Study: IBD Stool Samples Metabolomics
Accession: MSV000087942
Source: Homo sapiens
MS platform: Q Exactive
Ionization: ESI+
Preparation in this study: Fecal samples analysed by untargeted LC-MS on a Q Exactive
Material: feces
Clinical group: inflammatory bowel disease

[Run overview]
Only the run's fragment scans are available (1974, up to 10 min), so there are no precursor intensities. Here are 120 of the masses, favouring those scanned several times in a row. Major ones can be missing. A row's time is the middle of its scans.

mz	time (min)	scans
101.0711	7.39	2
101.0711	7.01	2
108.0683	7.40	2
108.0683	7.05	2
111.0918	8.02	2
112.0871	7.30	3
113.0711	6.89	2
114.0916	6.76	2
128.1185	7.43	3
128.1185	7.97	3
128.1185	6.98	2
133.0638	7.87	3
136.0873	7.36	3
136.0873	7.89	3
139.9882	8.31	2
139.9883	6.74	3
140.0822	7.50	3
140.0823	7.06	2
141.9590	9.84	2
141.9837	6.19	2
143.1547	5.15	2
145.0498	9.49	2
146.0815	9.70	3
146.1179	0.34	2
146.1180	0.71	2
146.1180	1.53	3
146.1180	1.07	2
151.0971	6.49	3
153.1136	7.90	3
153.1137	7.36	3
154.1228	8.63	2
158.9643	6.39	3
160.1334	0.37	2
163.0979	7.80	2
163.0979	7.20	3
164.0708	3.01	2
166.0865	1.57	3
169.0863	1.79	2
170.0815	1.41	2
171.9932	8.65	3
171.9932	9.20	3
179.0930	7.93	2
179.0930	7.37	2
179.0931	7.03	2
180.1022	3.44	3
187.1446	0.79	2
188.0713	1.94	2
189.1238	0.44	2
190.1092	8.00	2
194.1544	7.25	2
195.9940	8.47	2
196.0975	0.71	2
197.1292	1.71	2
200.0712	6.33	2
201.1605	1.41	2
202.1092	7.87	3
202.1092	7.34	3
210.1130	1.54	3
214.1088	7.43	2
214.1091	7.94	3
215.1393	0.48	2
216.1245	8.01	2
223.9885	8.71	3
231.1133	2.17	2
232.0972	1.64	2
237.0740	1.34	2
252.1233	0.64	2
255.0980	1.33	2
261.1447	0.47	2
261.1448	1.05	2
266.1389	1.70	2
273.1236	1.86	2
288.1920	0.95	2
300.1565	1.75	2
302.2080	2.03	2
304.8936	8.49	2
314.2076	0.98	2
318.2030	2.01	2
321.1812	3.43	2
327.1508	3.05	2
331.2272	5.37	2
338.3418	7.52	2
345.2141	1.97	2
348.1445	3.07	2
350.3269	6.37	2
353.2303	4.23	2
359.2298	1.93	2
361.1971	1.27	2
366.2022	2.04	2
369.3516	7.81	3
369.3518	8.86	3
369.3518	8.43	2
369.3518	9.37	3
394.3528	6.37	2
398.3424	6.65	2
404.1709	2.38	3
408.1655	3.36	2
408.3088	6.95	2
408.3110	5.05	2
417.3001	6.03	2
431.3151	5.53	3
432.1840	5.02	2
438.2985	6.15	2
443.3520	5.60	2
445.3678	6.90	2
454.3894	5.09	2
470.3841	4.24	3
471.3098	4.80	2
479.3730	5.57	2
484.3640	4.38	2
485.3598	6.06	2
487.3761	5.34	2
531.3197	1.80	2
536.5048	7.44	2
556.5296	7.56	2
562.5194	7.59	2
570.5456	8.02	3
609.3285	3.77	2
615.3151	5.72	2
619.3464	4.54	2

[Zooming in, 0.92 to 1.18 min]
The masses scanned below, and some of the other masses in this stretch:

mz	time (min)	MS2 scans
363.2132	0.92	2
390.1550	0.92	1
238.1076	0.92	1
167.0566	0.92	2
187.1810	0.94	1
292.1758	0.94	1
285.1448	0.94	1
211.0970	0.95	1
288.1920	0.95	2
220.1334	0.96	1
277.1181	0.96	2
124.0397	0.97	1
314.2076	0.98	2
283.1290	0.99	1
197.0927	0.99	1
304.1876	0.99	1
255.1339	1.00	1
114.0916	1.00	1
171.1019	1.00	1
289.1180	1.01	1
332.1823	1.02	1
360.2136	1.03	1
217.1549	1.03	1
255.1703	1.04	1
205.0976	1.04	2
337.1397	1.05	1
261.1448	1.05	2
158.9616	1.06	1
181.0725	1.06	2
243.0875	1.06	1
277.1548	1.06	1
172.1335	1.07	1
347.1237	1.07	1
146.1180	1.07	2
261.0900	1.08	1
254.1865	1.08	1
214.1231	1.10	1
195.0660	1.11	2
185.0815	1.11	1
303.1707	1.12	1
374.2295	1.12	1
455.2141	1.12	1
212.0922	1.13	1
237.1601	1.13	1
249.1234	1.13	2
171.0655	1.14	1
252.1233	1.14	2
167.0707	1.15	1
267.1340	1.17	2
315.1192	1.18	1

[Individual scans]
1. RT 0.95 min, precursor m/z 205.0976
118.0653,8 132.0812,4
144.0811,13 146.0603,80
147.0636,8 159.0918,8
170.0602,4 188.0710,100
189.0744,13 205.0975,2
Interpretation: Neutral formula C11H12N2O2 ([M+H]+); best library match Tryptophan, SMILES NC(Cc1c[nH]c2ccccc12)C(=O)O. Could also be O=C(O)CNCc1c[nH]c2ccccc12. Class: Organoheterocyclic compounds > Indoles and derivatives.
Peak formulas, by exact mass:
118.0653 C8H8N+ (C3H5NO2 lost)
132.0812 C9H10N+ (C2H3NO2 lost)
144.0811 C10H10N+ (CH3NO2 lost)
146.0603 C9H8NO+ (C2H5NO lost)
159.0918 C10H11N2+ (CH2O2 lost)
170.0602 C11H8NO+ (H2O + NH3 lost)
188.0710 C11H10NO2+ (NH3 lost)
205.0975 C11H13N2O2+ precursor

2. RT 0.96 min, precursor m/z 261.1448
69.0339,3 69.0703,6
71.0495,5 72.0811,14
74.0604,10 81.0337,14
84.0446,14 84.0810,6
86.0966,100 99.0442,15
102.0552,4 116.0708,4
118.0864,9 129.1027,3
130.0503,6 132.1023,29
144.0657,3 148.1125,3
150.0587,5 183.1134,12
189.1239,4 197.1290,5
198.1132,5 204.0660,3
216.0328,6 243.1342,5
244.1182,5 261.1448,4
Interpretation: C11H21N2O5+; most likely C11H20N2O5 as [M+H]+. No structure assigned. Class: Carboxylic acids and derivatives.
Peak formulas, by exact mass:
69.0703 C5H9+
71.0495 C4H7O+
72.0811 C4H10N+
74.0604 C3H8NO+
81.0337 C5H5O+
84.0446 C4H6NO+
84.0810 C5H10N+
86.0966 C5H12N+
99.0442 C5H7O2+
102.0552 C4H8NO2+
116.0708 C5H10NO2+
118.0864 C5H12NO2+
130.0503 C5H8NO3+
132.1023 C6H14NO2+
183.1134 C9H15N2O2+ (C2H6O3 lost)
197.1290 C10H17N2O2+ (CH2O2 + H2O lost)
198.1132 C10H16NO3+ (CH5NO2 lost)
243.1342 C11H19N2O4+ (H2O lost)
244.1182 C11H18NO5+ (NH3 lost)
261.1448 C11H21N2O5+ precursor
Candidates for C11H20N2O5 [M+H]+, with the chance of each:
gamma-Glu-Ile, CCC(C)C(NC(=O)CCC(N)C(=O)O)C(=O)O (5%)
gamma-Glutamylleucine, CC(C)CC(NC(=O)CCC(N)C(=O)O)C(=O)O (4%)
glutamylisoleucine, CCC(C)C(NC(=O)C(N)CCC(=O)O)C(=O)O (3%)
not listed (88%)

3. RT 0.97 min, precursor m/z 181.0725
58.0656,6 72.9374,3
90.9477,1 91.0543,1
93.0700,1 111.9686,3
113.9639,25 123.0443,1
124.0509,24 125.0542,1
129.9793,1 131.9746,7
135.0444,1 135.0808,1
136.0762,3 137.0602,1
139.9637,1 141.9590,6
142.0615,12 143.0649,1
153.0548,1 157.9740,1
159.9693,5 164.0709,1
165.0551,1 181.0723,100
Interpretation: Ion formula C7H9N4O2+; adduct and structure open.

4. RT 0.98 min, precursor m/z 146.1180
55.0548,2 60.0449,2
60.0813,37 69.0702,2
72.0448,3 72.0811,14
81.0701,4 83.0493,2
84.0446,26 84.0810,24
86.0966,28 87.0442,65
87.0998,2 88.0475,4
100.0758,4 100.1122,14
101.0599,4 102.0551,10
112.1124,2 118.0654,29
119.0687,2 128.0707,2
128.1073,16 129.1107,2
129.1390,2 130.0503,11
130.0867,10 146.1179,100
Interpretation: Ion formula C7H16NO2+; adduct and structure open.
Peak formulas, by exact mass:
60.0813 C3H10N+ (C4H6O2 lost)
72.0448 C3H6NO+ (C4H10O lost)
72.0811 C4H10N+ (C3H6O2 lost)
81.0701 C6H9+
84.0446 C4H6NO+
84.0810 C5H10N+ (C2H6O2 lost)
86.0966 C5H12N+ (C2H4O2 lost)
87.0442 C4H7O2+ (C3H9N lost)
100.0758 C5H10NO+ (C2H6O lost)
100.1122 C6H14N+ (CH2O2 lost)
101.0599 C5H9O2+ (C2H7N lost)
102.0551 C4H8NO2+ (C3H8 lost)
128.1073 C7H14NO+ (H2O lost)
130.0867 C6H12NO2+ (CH4 lost)
146.1179 C7H16NO2+ precursor

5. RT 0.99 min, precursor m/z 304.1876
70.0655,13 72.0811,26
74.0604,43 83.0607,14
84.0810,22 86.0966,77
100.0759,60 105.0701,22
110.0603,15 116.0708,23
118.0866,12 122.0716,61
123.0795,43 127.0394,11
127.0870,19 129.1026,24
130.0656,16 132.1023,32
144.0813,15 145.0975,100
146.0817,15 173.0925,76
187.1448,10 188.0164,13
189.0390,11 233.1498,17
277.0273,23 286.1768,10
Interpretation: C13H26N3O5+; most likely C13H25N3O5 as [M+H]+. No structure assigned.
Peak formulas, by exact mass:
70.0655 C4H8N+
72.0811 C4H10N+
74.0604 C3H8NO+
83.0607 C4H7N2+
84.0810 C5H10N+
86.0966 C5H12N+
100.0759 C5H10NO+
105.0701 C8H9+
110.0603 C6H8NO+
116.0708 C5H10NO2+
118.0866 C5H12NO2+
122.0716 C6H8N3+
123.0795 C6H9N3+•
127.0394 C6H7O3+
127.0870 C6H11N2O+
129.1026 C6H13N2O+
130.0656 C9H8N+
132.1023 C6H14NO2+
144.0813 C10H10N+
145.0975 C6H13N2O2+
146.0817 C6H12NO3+
173.0925 C7H13N2O3+
187.1448 C9H19N2O2+
233.1498 C10H21N2O4+ (C3H5NO lost)
286.1768 C13H24N3O4+ (H2O lost)
Candidates for C13H25N3O5 [M+H]+, with the chance of each:
Ala-Thr-Leu, CC(C)CC(NC(=O)C(NC(=O)C(C)N)C(C)O)C(=O)O (8%)
Ala-Thr-Ile, CCC(C)C(NC(=O)C(NC(=O)C(C)N)C(C)O)C(=O)O (5%)
not listed (87%)

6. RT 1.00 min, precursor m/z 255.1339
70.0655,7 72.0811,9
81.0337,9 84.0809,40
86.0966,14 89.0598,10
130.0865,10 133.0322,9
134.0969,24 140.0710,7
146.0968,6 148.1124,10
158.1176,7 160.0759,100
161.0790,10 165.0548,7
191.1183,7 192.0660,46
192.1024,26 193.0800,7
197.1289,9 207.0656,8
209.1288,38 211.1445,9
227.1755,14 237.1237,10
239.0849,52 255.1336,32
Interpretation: Ion formula probably C12H19N2O4+.
Peak formulas, by exact mass:
70.0655 C4H8N+
72.0811 C4H10N+
81.0337 C5H5O+
84.0809 C5H10N+
86.0966 C5H12N+
89.0598 C4H9O2+
130.0865 C6H12NO2+
134.0969 C9H12N+
140.0710 C7H10NO2+
146.0968 C10H12N+
148.1124 C10H14N+
158.1176 C8H16NO2+ (C4H3NO2 lost)
160.0759 C10H10NO+
165.0548 C9H9O3+ (C3H10N2O lost)
191.1183 C11H15N2O+ (CH2O2 + H2O lost)
192.0660 C10H10NO3+
192.1024 C11H14NO2+ (CH5NO2 lost)
197.1289 C10H17N2O2+ (C2H2O2 lost)
209.1288 C11H17N2O2+ (CH2O2 lost)
211.1445 C11H19N2O2+ (CO2 lost)
237.1237 C12H17N2O3+ (H2O lost)
255.1336 C12H19N2O4+ precursor

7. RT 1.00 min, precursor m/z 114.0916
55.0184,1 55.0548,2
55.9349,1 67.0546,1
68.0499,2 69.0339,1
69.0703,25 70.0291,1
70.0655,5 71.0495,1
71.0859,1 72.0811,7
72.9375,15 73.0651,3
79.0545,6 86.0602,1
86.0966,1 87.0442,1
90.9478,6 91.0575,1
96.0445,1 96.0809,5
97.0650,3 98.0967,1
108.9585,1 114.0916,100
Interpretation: C6H12NO+; most likely C6H11NO as [M+H]+. No structure assigned.
Peak formulas, by exact mass:
55.0548 C4H7+ (C2H5NO lost)
67.0546 C5H7+ (CH5NO lost)
68.0499 C4H6N+ (C2H6O lost)
69.0703 C5H9+ (CH3NO lost)
70.0655 C4H8N+ (C2H4O lost)
72.0811 C4H10N+ (C2H2O lost)
73.0651 C4H9O+ (C2H3N lost)
79.0545 C6H7+ (H2O + NH3 lost)
96.0809 C6H10N+ (H2O lost)
97.0650 C6H9O+ (NH3 lost)
114.0916 C6H12NO+ precursor
Candidates for C6H11NO [M+H]+, with the chance of each:
Caprolactam, OC1=NCCCCC1 (25%)
3-iminohexan-2-one, CCCC(=N)C(C)=O (5%)
not listed (70%)

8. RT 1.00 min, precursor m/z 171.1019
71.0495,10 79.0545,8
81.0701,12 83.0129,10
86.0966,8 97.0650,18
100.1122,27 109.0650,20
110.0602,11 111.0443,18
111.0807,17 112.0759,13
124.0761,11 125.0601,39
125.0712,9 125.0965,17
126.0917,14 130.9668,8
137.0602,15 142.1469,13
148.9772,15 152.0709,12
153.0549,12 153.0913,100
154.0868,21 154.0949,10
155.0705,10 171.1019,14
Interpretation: C9H15O3+; most likely C9H14O3 as [M+H]+. No structure assigned.
Peak formulas, by exact mass:
71.0495 C4H7O+
79.0545 C6H7+ (C3H8O3 lost)
81.0701 C6H9+ (C3H6O3 lost)
83.0129 C4H3O2+ (C5H12O lost)
97.0650 C6H9O+ (C3H6O2 lost)
109.0650 C7H9O+ (C2H6O2 lost)
111.0443 C6H7O2+ (C3H8O lost)
111.0807 C7H11O+ (C2H4O2 lost)
125.0601 C7H9O2+ (C2H6O lost)
125.0965 C8H13O+ (CH2O2 lost)
137.0602 C8H9O2+
153.0913 C9H13O2+ (H2O lost)
155.0705 C8H11O3+ (CH4 lost)
171.1019 C9H15O3+ precursor

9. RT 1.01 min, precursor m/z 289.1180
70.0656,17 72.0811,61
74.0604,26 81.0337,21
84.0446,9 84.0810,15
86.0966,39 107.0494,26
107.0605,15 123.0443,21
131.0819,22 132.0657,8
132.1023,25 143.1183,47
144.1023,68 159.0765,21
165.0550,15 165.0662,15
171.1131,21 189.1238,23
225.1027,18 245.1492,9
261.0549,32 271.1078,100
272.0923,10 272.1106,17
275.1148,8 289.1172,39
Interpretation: Ion C15H17N2O4+; neutral C15H16N2O4, RDBE 9; structure open.
Peak formulas, by exact mass:
70.0656 C4H8N+
72.0811 C4H10N+
74.0604 C3H8NO+
81.0337 C5H5O+
84.0446 C4H6NO+
84.0810 C5H10N+
86.0966 C5H12N+
107.0494 C7H7O+
107.0605 C6H7N2+
123.0443 C7H7O2+
131.0819 C5H11N2O2+
132.0657 C5H10NO3+
159.0765 C6H11N2O3+
165.0550 C9H9O3+
165.0662 C8H9N2O2+
225.1027 C14H13N2O+ (CH2O2 + H2O lost)
271.1078 C15H15N2O3+ (H2O lost)
272.0923 C15H14NO4+ (NH3 lost)
289.1172 C15H17N2O4+ precursor

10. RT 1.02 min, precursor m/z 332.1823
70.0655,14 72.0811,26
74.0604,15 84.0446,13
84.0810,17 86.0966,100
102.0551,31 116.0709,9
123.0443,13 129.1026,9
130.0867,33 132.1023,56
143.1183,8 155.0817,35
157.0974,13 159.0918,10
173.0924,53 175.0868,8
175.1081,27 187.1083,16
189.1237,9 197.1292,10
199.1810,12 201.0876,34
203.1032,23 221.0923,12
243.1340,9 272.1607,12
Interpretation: C14H26N3O6+; most likely C14H25N3O6 as [M+H]+. No structure assigned.
Peak formulas, by exact mass:
70.0655 C4H8N+
72.0811 C4H10N+
74.0604 C3H8NO+
84.0446 C4H6NO+
84.0810 C5H10N+
86.0966 C5H12N+
102.0551 C4H8NO2+
116.0709 C5H10NO2+
123.0443 C7H7O2+
129.1026 C6H13N2O+
130.0867 C6H12NO2+
132.1023 C6H14NO2+
143.1183 C7H15N2O+
155.0817 C7H11N2O2+
157.0974 C7H13N2O2+
159.0918 C10H11N2+
173.0924 C7H13N2O3+
175.0868 C10H11N2O+
175.1081 C7H15N2O3+
187.1083 C8H15N2O3+
189.1237 C8H17N2O3+
197.1292 C10H17N2O2+
199.1810 C11H23N2O+
201.0876 C8H13N2O4+
203.1032 C8H15N2O4+
221.0923 C11H13N2O3+
243.1340 C11H19N2O4+ (C3H7NO2 lost)
272.1607 C12H22N3O4+ (C2H4O2 lost)

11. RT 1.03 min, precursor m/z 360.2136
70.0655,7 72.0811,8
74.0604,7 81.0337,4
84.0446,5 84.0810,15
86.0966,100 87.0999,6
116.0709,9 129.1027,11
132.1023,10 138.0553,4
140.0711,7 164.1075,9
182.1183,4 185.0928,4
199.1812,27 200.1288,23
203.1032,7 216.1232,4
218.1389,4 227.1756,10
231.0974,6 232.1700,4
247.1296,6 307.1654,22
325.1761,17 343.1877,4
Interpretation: [M+H]+ of C16H29N3O6; a weak lead is Leu-Leu-Asp, CC(C)CC(N)C(=O)NC(CC(C)C)C(=O)NC(CC(=O)O)C(=O)O or something close to it.
Peak formulas, by exact mass:
70.0655 C4H8N+
72.0811 C4H10N+
74.0604 C3H8NO+
84.0446 C4H6NO+
84.0810 C5H10N+
86.0966 C5H12N+
116.0709 C5H10NO2+
129.1027 C6H13N2O+
132.1023 C6H14NO2+
140.0711 C7H10NO2+
164.1075 C10H14NO+
199.1812 C11H23N2O+
200.1288 C10H18NO3+
203.1032 C8H15N2O4+
216.1232 C10H18NO4+
218.1389 C10H20NO4+
227.1756 C12H23N2O2+
231.0974 C9H15N2O5+
232.1700 C15H22NO+
247.1296 C10H19N2O5+
307.1654 C16H23N2O4+ (2 H2O + NH3 lost)
325.1761 C16H25N2O5+ (H2O + NH3 lost)
Candidates for C16H29N3O6 [M+H]+, with the chance of each:
Leu-Leu-Asp, CC(C)CC(N)C(=O)NC(CC(C)C)C(=O)NC(CC(=O)O)C(=O)O (30%)
Leu-Ile-Asp, CCC(C)C(NC(=O)C(N)CC(C)C)C(=O)NC(CC(=O)O)C(=O)O (7%)
Ile-Leu-Asp, CCC(C)C(N)C(=O)NC(CC(C)C)C(=O)NC(CC(=O)O)C(=O)O (5%)
Ile-Ile-Asp, CCC(C)C(N)C(=O)NC(C(=O)NC(CC(=O)O)C(=O)O)C(C)CC (5%)
not listed (53%)

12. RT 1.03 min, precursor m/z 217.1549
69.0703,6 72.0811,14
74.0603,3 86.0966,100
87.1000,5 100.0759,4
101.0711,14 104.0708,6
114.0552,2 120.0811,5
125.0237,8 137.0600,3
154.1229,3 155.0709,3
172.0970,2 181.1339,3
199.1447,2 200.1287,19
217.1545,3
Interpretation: C10H21N2O3+; most likely C10H20N2O3 as [M+H]+. No structure assigned. Class: Carboxylic acids and derivatives.
Peak formulas, by exact mass:
69.0703 C5H9+
72.0811 C4H10N+
86.0966 C5H12N+
100.0759 C5H10NO+
101.0711 C4H9N2O+
104.0708 C4H10NO2+
120.0811 C8H10N+
200.1287 C10H18NO3+ (NH3 lost)
217.1545 C10H21N2O3+ precursor
Candidates for C10H20N2O3 [M+H]+, with the chance of each:
CCCCCC(=O)NC(CCN)C(=O)O (in silico) (21%)
not listed (79%)

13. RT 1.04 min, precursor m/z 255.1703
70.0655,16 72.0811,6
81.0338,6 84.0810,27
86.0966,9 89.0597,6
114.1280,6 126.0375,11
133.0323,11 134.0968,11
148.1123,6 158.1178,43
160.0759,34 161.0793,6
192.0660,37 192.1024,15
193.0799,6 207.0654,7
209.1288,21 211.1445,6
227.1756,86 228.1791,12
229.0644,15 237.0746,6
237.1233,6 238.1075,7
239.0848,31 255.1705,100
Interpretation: Ion formula probably C13H23N2O3+.
Peak formulas, by exact mass:
70.0655 C4H8N+
72.0811 C4H10N+
81.0338 C5H5O+
84.0810 C5H10N+
86.0966 C5H12N+
114.1280 C7H16N+
134.0968 C9H12N+
148.1123 C10H14N+
158.1178 C8H16NO2+ (C5H7NO lost)
160.0759 C10H10NO+
192.1024 C11H14NO2+
209.1288 C11H17N2O2+ (C2H6O lost)
211.1445 C11H19N2O2+ (C2H4O lost)
227.1756 C12H23N2O2+ (CO lost)
255.1705 C13H23N2O3+ precursor

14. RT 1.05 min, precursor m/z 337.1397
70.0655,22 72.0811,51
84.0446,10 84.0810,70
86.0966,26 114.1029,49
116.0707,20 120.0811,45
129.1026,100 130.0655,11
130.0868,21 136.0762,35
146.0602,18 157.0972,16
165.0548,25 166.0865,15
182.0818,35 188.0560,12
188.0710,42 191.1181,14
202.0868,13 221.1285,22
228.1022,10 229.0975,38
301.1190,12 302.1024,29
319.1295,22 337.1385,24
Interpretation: C16H21N2O6+; most likely C16H20N2O6 as [M+H]+. No structure assigned. Class: Carboxylic acids and derivatives.
Peak formulas, by exact mass:
70.0655 C4H8N+
72.0811 C4H10N+
84.0446 C4H6NO+
84.0810 C5H10N+
86.0966 C5H12N+
116.0707 C5H10NO2+
120.0811 C8H10N+
129.1026 C6H13N2O+
130.0655 C9H8N+
130.0868 C6H12NO2+
136.0762 C8H10NO+
146.0602 C9H8NO+
157.0972 C7H13N2O2+
165.0548 C9H9O3+
166.0865 C9H12NO2+
182.0818 C9H12NO3+
188.0560 C7H10NO5+
188.0710 C11H10NO2+
191.1181 C11H15N2O+
202.0868 C12H12NO2+
221.1285 C12H17N2O2+
228.1022 C14H14NO2+
229.0975 C13H13N2O2+
301.1190 C16H17N2O4+ (2 H2O lost)
302.1024 C16H16NO5+ (H2O + NH3 lost)
319.1295 C16H19N2O5+ (H2O lost)
337.1385 C16H21N2O6+ precursor

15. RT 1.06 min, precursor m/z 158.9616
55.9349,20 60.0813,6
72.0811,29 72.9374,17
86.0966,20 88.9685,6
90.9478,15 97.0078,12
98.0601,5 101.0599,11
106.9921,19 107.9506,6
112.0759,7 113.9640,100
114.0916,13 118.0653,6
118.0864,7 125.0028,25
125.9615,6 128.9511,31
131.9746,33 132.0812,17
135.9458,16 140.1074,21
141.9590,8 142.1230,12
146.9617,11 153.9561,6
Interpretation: Reads as salt cluster ion.

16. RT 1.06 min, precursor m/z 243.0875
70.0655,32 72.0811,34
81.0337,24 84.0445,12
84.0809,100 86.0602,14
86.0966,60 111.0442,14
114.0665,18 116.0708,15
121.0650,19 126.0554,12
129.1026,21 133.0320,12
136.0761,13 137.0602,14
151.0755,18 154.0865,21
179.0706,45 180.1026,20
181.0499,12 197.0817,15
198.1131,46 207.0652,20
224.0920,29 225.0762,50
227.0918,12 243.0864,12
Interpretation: Neutral losses: H2O to 225.0762, CH2O2 to 197.0817, CH2O2 + H2O to 179.0706, C6H10O5 to 81.0337. Small ions: 137.0602 C8H9O2+, 136.0761 C8H10NO+, 126.0554 C6H8NO2+, 121.0650 C8H9O+, 111.0442 C6H7O2+, 86.0966 C5H12N+, 86.0602 C4H8NO+, 84.0809 C5H10N+, 84.0445 C4H6NO+, 81.0337 C5H5O+, 72.0811 C4H10N+, 70.0655 C4H8N+. Commonly read as 86.0966 (leucine or isoleucine immonium), 84.0809 (lysine or pipecolate immonium), 70.0655 (proline immonium), though other structures fit.

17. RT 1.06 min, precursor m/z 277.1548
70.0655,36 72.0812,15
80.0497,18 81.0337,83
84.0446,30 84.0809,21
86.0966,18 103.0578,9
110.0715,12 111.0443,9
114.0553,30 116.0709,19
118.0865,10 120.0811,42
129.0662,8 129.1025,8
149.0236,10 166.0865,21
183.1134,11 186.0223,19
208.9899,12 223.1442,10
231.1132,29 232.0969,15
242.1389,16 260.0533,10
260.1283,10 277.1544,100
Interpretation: Ion formula probably C15H21N2O3+.
Peak formulas, by exact mass:
70.0655 C4H8N+
72.0812 C4H10N+
80.0497 C5H6N+
81.0337 C5H5O+
84.0446 C4H6NO+
84.0809 C5H10N+
86.0966 C5H12N+
111.0443 C6H7O2+
114.0553 C5H8NO2+
116.0709 C5H10NO2+
118.0865 C5H12NO2+
120.0811 C8H10N+
129.0662 C5H9N2O2+
129.1025 C6H13N2O+
149.0236 C8H5O3+
166.0865 C9H12NO2+
183.1134 C9H15N2O2+ (C6H6O lost)
223.1442 C12H19N2O2+ (C3H2O lost)
231.1132 C13H15N2O2+ (C2H6O lost)
232.0969 C13H14NO3+ (C2H7N lost)
260.1283 C15H18NO3+ (NH3 lost)
277.1544 C15H21N2O3+ precursor

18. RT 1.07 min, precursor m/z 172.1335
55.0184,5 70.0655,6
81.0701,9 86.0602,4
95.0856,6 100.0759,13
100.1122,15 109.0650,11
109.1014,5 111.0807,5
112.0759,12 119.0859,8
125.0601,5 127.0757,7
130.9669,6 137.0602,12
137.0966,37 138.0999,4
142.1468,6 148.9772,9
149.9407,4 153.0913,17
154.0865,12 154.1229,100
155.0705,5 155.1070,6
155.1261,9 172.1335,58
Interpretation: Ion formula C9H18NO2+; adduct and structure open.
Peak formulas, by exact mass:
55.0184 C3H3O+
81.0701 C6H9+ (C3H9NO2 lost)
95.0856 C7H11+ (C2H7NO2 lost)
109.0650 C7H9O+
109.1014 C8H13+ (CH5NO2 lost)
111.0807 C7H11O+ (C2H7NO lost)
119.0859 C9H11+ (2 H2O + NH3 lost)
127.0757 C7H11O2+ (C2H7N lost)
137.0966 C9H13O+ (H2O + NH3 lost)
154.1229 C9H16NO+ (H2O lost)
155.1070 C9H15O2+ (NH3 lost)
172.1335 C9H18NO2+ precursor

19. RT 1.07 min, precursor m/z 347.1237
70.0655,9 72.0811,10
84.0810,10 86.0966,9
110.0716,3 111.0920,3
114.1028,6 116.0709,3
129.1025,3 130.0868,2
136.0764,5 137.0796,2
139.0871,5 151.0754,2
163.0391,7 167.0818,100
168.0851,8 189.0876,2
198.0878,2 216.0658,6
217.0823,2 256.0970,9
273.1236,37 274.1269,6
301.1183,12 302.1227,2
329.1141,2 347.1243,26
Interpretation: C17H19N2O6+; most likely C17H18N2O6 as [M+H]+. No structure assigned.
Peak formulas, by exact mass:
70.0655 C4H8N+
72.0811 C4H10N+
84.0810 C5H10N+
86.0966 C5H12N+
136.0764 C8H10NO+
139.0871 C7H11N2O+
163.0391 C9H7O3+
167.0818 C8H11N2O2+
216.0658 C12H10NO3+
256.0970 C15H14NO3+ (C2H5NO3 lost)
273.1236 C15H17N2O3+ (C2H2O3 lost)
301.1183 C16H17N2O4+ (CH2O2 lost)
347.1243 C17H19N2O6+ precursor

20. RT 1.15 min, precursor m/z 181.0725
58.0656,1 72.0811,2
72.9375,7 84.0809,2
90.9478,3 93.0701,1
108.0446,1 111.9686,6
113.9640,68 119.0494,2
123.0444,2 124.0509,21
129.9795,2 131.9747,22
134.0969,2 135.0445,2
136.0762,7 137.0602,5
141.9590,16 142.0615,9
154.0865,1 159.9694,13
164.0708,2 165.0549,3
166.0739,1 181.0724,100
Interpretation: Ion formula C7H9N4O2+; adduct and structure open.

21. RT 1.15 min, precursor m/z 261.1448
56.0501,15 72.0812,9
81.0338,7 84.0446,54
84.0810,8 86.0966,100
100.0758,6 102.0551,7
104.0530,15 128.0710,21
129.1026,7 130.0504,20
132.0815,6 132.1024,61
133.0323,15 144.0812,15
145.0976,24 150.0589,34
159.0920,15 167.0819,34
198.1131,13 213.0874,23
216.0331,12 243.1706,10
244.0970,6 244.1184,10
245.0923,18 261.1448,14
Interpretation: [M+H]+ of C11H20N2O5; a weak lead is gamma-Glutamylleucine, CC(C)CC(NC(=O)CCC(N)C(=O)O)C(=O)O or something close to it.
Peak formulas, by exact mass:
56.0501 C3H6N+
72.0812 C4H10N+
81.0338 C5H5O+
84.0446 C4H6NO+
84.0810 C5H10N+
86.0966 C5H12N+
100.0758 C5H10NO+
102.0551 C4H8NO2+
128.0710 C6H10NO2+
129.1026 C6H13N2O+
130.0504 C5H8NO3+
132.0815 C9H10N+
132.1024 C6H14NO2+
144.0812 C10H10N+
145.0976 C6H13N2O2+
159.0920 C10H11N2+
167.0819 C8H11N2O2+
198.1131 C10H16NO3+ (CH5NO2 lost)
213.0874 C9H13N2O4+
244.1184 C11H18NO5+ (NH3 lost)
261.1448 C11H21N2O5+ precursor
Candidates for C11H20N2O5 [M+H]+, with the chance of each:
gamma-Glutamylleucine, CC(C)CC(NC(=O)CCC(N)C(=O)O)C(=O)O (36%)
gamma-Glu-Ile, CCC(C)C(NC(=O)CCC(N)C(=O)O)C(=O)O (11%)
2-[[(4S)-4-amino-4-carboxybutanoyl]amino]hexanoic acid, CCCCC(NC(=O)CCC(N)C(=O)O)C(=O)O (3%)
not listed (50%)

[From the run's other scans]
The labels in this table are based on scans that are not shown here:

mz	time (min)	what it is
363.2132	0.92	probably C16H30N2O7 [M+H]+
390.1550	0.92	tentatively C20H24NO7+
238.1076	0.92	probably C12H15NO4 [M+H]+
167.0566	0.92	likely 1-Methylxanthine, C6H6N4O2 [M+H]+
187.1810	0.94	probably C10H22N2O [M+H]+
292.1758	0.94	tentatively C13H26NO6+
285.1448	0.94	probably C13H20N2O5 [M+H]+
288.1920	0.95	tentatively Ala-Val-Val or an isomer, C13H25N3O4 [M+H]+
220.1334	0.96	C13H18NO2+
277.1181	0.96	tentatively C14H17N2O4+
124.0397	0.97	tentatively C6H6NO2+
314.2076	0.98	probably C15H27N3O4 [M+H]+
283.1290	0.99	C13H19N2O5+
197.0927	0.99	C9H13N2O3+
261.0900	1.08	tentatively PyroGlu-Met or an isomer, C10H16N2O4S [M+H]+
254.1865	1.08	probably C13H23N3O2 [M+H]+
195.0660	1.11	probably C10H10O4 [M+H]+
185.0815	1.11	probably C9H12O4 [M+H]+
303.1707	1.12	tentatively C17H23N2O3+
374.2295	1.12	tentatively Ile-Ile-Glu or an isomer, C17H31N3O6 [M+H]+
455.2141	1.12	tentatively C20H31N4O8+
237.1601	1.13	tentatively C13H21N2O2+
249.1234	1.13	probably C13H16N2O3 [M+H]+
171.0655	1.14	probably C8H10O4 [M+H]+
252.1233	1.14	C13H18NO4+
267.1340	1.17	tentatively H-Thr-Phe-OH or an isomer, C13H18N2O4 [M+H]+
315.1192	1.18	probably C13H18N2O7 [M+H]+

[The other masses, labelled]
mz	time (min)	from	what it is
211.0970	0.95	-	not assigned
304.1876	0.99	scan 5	probably C13H25N3O5 [M+H]+
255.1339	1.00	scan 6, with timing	probably [M+NH4]+ of the molecule that gives 238.1076 (C12H15NO4)
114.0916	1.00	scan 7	probably C6H11NO [M+H]+
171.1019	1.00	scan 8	probably C9H14O3 [M+H]+
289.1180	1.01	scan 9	C15H17N2O4+
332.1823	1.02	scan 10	probably C14H25N3O6 [M+H]+
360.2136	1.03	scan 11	tentatively Leu-Leu-Asp or an isomer, C16H29N3O6 [M+H]+
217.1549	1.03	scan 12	probably C10H20N2O3 [M+H]+
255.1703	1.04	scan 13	tentatively C13H23N2O3+
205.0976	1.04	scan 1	putatively Tryptophan or an isomer, C11H12N2O2 [M+H]+
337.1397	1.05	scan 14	probably C16H20N2O6 [M+H]+
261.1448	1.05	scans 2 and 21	tentatively gamma-Glutamylleucine or an isomer, C11H20N2O5 [M+H]+
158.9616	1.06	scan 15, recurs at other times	probably a salt cluster ion (perhaps background, or a peak's tail)
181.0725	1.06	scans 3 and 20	probably C7H9N4O2+
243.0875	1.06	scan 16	not assigned
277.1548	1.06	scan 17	tentatively C15H21N2O3+
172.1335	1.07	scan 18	C9H18NO2+
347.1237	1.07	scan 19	probably C17H18N2O6 [M+H]+
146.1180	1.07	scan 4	C7H16NO2+
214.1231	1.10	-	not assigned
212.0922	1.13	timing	probably [M+NH4]+ of the molecule that gives 195.0660 (C10H10O4)
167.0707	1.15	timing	probably [M+H-H2O]+ of the molecule that gives 185.0815 (C9H12O4)

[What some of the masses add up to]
- At 0.92 min, 2 masses probably come from one molecule, C12H15NO4: 238.1076 [M+H]+ and 255.1339 [M+NH4]+.
- At 1.11 min, 2 masses probably come from one molecule, C10H10O4: 195.0660 [M+H]+ and 212.0922 [M+NH4]+.
- At 1.11 min, 2 masses probably come from one molecule, C9H12O4: 185.0815 [M+H]+ and 167.0707 [M+H-H2O]+.